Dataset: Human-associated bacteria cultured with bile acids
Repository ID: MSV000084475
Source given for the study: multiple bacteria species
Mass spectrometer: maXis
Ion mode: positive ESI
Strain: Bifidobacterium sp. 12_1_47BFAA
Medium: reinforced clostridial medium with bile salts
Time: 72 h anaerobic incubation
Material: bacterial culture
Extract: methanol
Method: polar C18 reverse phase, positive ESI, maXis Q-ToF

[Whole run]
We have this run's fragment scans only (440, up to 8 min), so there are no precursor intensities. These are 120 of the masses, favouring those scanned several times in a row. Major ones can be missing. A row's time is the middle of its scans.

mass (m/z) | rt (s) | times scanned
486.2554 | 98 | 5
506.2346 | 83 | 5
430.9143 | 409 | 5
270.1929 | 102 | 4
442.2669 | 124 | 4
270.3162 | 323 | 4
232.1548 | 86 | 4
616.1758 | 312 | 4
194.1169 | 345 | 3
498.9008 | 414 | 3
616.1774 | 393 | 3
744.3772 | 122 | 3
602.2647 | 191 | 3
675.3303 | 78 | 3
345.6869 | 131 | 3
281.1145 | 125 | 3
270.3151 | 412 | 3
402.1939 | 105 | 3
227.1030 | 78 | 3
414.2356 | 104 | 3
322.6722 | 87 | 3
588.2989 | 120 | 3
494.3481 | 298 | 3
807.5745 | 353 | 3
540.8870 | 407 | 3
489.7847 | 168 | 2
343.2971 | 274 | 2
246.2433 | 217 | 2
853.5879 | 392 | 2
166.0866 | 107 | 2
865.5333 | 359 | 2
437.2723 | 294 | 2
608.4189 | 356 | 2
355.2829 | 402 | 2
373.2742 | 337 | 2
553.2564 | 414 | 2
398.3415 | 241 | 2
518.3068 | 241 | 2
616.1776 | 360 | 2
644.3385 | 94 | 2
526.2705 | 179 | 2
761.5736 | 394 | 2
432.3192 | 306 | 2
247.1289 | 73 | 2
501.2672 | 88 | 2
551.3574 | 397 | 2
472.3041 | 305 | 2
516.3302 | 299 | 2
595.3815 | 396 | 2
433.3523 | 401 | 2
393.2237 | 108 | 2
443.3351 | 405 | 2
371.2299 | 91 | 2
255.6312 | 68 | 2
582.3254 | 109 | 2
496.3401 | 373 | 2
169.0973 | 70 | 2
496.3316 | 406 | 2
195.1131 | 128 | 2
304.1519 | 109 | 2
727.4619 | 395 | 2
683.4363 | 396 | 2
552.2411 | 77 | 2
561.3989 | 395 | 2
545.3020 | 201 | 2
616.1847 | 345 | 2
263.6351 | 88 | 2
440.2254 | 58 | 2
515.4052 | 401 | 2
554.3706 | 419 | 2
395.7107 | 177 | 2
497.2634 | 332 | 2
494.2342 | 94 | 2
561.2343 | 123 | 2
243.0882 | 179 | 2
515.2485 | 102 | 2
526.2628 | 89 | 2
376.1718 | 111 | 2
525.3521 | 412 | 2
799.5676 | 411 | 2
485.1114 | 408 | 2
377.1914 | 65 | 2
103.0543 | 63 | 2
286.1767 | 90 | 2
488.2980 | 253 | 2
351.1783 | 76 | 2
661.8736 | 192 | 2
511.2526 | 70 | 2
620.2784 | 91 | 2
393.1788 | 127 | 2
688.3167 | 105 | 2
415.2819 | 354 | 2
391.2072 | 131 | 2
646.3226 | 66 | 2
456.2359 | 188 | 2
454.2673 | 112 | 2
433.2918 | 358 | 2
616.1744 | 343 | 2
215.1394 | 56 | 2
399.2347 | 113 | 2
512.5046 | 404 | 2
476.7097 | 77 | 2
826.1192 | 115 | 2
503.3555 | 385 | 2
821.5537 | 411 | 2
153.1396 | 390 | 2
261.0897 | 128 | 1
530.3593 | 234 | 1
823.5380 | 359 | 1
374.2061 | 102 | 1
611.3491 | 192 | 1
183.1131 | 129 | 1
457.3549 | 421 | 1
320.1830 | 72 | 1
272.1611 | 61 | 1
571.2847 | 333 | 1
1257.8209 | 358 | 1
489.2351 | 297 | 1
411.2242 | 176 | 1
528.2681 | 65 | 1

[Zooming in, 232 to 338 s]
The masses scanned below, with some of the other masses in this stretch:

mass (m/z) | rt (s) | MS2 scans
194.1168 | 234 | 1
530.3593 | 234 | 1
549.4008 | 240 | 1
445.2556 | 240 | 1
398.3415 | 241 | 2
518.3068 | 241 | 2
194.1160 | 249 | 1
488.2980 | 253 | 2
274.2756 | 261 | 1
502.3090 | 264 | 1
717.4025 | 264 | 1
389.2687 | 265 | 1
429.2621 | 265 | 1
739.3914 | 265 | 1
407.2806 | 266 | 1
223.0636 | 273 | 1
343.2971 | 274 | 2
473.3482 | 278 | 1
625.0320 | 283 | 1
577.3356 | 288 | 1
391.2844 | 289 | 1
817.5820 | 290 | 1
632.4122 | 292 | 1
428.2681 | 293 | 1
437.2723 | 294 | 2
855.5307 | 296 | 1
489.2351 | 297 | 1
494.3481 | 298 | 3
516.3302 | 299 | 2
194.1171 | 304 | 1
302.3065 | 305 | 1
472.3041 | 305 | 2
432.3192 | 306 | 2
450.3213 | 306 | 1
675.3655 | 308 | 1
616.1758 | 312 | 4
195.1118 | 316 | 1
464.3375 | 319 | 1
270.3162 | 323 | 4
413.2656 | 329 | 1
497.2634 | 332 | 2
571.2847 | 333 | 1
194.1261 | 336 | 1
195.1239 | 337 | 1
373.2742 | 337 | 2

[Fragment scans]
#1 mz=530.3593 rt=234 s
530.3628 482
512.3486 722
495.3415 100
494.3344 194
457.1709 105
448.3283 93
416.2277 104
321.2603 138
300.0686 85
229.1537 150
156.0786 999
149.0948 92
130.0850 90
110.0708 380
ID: Ion C30H48N3O5+, likely [M+H]+ of C30H47N3O5; structure open. (p = 0.78). Likely class: Steroids and steroid derivatives.
Annotated peaks:
m/z 530.3628 C30H48N3O5+ (precursor)
m/z 512.3486 C30H46N3O4+ loss of H2O
m/z 229.1537 C11H21N2O3+
m/z 110.0708 C5H8N3+
Possible structures for C30H47N3O5 [M+H]+ (probability):
His-CDCA, CC(CCC(=O)NC(Cc1cnc[nH]1)C(=O)O)C1CCC2C3C(O)CC4CC(O)CCC4(C)C3CCC12C: 0.14
His-DCA, CC(CCC(=O)NC(Cc1cnc[nH]1)C(=O)O)C1CCC2C3CCC4CC(O)CCC4(C)C3CC(O)C12C: 0.04
not listed: 0.82

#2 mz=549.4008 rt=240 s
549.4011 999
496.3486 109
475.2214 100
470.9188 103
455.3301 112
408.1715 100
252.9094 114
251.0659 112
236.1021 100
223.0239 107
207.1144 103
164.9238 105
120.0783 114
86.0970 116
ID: The ion is C30H53N4O5+. This scan alone may not settle the call.

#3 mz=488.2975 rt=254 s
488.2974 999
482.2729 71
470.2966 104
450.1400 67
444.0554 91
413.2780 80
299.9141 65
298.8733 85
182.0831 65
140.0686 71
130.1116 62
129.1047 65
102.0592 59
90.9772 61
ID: The ion is C26H43NNaO6+. This scan alone may not settle the call.

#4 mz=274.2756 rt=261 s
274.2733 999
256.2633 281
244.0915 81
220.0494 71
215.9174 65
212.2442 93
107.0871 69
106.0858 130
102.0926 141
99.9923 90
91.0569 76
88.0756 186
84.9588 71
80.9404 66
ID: The ion is C16H36NO2+. This scan alone may not settle the call.

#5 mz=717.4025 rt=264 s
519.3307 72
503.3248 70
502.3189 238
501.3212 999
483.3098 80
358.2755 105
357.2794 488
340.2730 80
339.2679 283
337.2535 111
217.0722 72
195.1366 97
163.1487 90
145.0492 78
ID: Ion C36H61O14+, likely [M+H]+ of C36H60O14; structure open.

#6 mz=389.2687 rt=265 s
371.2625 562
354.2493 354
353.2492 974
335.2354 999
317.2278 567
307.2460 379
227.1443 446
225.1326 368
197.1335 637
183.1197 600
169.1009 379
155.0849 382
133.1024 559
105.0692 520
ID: The ion is C24H37O4+.

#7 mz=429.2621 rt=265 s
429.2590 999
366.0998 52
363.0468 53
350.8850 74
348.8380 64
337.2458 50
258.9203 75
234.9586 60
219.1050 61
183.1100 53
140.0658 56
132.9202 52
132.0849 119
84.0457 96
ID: Ion formula probably C24H38NaO5+. This scan alone may not settle the call.

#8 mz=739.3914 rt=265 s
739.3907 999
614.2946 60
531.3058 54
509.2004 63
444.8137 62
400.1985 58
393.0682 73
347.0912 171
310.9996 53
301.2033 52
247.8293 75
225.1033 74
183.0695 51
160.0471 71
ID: Ion formula probably C36H60NaO14+. This ion alone may not settle the call.

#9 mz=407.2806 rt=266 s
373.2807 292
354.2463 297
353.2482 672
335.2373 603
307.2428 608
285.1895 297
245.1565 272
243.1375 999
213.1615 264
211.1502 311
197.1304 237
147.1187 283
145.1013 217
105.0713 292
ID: The ion is C24H39O5+. This scan alone may not settle the call. Some main peaks are unassigned, so the spectrum may be mixed.

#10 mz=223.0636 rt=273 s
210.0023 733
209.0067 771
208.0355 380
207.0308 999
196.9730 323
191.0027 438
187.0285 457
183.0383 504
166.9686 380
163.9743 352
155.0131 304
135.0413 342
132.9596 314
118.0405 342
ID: Ion formula probably C9H19S3+. This scan alone may not settle the call. Some main peaks are unassigned, so the spectrum may be mixed.

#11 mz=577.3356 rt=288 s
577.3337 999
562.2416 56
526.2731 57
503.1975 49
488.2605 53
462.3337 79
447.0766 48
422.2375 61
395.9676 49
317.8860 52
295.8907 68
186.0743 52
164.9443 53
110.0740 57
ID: The ion is C30H50NaO9+. This ion alone may not settle the call.

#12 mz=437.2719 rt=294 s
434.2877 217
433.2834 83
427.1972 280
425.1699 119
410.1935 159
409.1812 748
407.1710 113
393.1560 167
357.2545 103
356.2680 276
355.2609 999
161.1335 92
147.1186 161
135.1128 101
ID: Ion formula probably C25H41O4S+. This scan alone may not settle the call. Some main peaks are unassigned, so the spectrum may be mixed.

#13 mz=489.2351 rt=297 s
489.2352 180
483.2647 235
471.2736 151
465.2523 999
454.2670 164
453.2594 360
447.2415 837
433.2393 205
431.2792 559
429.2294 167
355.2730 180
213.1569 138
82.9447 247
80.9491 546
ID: Mass differences fit HCl to 453.2594.

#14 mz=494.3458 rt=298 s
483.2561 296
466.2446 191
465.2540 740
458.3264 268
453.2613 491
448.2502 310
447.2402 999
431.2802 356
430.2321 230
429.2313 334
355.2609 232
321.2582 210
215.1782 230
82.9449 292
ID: The ion is C28H48NO6+. This scan alone may not settle the call. Some main peaks are unassigned, so the spectrum may be mixed.

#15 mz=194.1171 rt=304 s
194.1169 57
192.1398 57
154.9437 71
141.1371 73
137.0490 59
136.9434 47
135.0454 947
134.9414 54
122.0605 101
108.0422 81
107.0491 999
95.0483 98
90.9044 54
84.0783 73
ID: The ion is C11H16NO2+. This scan alone may not settle the call. (p = 0.98).
Annotated peaks:
m/z 194.1169 C11H16NO2+ (precursor)
m/z 122.0605 C7H8NO+ loss of C4H8O
m/z 107.0491 C7H7O+ loss of C4H9NO
m/z 95.0483 C6H7O+ loss of C5H9NO
Possible structures for C11H16NO2 [M]+ (probability):
(4-carboxyphenyl)methyl-trimethylazanium, C[N+](C)(C)Cc1ccc(C(=O)O)cc1: 0.24
not listed: 0.76

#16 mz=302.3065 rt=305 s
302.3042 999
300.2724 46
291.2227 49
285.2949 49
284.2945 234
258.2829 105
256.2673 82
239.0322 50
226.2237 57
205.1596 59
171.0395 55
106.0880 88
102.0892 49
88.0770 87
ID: Ion C18H40NO2+, likely [M+H]+ of C18H39NO2; structure open.

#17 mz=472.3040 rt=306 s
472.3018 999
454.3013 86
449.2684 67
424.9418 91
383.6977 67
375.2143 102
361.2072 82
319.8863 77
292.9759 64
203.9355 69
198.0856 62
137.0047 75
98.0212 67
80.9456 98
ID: The ion is C26H43NNaO5+. This scan alone may not settle the call.

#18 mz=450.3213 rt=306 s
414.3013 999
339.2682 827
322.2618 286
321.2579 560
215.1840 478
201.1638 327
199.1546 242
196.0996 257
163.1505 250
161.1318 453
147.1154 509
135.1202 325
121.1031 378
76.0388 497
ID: Ion C26H44NO5+, likely [M+H]+ of C26H43NO5; structure open.

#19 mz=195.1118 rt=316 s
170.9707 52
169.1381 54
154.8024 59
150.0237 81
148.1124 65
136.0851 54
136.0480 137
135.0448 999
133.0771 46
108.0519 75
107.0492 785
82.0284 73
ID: Ion C10H15N2O2+, likely [M+H]+ of C10H14N2O2; structure open. (p = 0.70).
Annotated peaks:
m/z 135.0448 C8H7O2+ loss of C2H8N2
m/z 107.0492 C7H7O+ loss of C3H8N2O
m/z 82.0284 C4H4NO+
Possible structures for C10H14N2O2 [M+H]+ (probability):
4-[(2-aminoethylamino)methyl]benzoic acid, NCCNCc1ccc(C(=O)O)cc1: 0.10
2-aminoethyl 4-(aminomethyl)benzoate, NCCOC(=O)c1ccc(CN)cc1: 0.05
not listed: 0.85

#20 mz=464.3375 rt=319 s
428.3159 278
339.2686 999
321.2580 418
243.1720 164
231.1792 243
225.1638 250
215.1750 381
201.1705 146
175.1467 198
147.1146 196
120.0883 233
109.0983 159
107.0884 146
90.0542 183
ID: The ion is C27H46NO5+.

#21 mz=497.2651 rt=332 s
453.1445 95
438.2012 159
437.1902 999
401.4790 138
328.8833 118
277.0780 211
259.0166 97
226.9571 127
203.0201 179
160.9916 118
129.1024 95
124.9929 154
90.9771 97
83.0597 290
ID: Ion formula probably C28H37N2O6+. Some main peaks are unassigned, so the spectrum may be mixed.

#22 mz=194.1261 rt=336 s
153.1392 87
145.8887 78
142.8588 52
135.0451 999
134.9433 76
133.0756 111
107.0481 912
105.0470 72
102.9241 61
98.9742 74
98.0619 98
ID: Unknown.

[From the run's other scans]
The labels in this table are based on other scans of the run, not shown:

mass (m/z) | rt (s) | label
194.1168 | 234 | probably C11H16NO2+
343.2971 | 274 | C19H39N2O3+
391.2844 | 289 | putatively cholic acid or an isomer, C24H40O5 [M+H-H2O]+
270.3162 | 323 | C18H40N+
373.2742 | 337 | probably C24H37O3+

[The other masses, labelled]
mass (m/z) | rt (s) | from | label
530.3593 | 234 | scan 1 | probably C30H47N3O5 [M+H]+
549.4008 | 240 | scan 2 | probably C30H53N4O5+
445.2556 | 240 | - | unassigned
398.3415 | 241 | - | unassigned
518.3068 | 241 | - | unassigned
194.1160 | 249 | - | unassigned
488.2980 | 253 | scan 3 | probably C26H43NNaO6+
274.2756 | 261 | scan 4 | probably C16H36NO2+
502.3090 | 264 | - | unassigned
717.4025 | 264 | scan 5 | probably C36H60O14 [M+H]+
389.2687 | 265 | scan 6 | probably C24H37O4+
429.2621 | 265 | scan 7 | tentatively C24H38NaO5+
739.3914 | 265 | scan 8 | tentatively C36H60NaO14+
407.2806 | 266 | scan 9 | probably C24H39O5+ (the spectrum may be mixed)
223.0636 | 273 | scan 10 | tentatively C9H19S3+ (the spectrum may be mixed)
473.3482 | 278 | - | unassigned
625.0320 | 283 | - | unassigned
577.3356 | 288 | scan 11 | probably C30H50NaO9+
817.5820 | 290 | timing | probably [2M+H]+ of the molecule that gives 391.2844 (putatively cholic acid or an isomer)
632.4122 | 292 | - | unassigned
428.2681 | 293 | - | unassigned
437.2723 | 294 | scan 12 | tentatively C25H41O4S+ (the spectrum may be mixed)
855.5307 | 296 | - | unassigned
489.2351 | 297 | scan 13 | unassigned
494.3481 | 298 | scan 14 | probably C28H48NO6+ (the spectrum may be mixed)
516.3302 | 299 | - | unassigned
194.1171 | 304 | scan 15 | probably C11H16NO2+
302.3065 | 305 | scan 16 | probably C18H39NO2 [M+H]+
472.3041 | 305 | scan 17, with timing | probably [M+Na]+ of the molecule that gives 450.3213 (C26H43NO5)
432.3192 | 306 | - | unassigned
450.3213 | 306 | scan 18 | probably C26H43NO5 [M+H]+
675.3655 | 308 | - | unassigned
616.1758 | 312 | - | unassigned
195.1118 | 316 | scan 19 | probably C10H14N2O2 [M+H]+
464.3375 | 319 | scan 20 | probably C27H46NO5+
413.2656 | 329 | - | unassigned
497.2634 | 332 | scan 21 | tentatively C28H37N2O6+ (the spectrum may be mixed)
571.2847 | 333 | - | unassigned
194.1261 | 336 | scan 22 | unassigned
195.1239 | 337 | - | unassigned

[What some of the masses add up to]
- At 289 s, 2 masses probably come from one molecule, putatively cholic acid or an isomer (C24H40O5): 391.2844 [M+H-H2O]+ and 817.5820 [2M+H]+.
- At 306 s, 2 masses probably come from one molecule, C26H43NO5: 450.3213 [M+H]+ and 472.3041 [M+Na]+.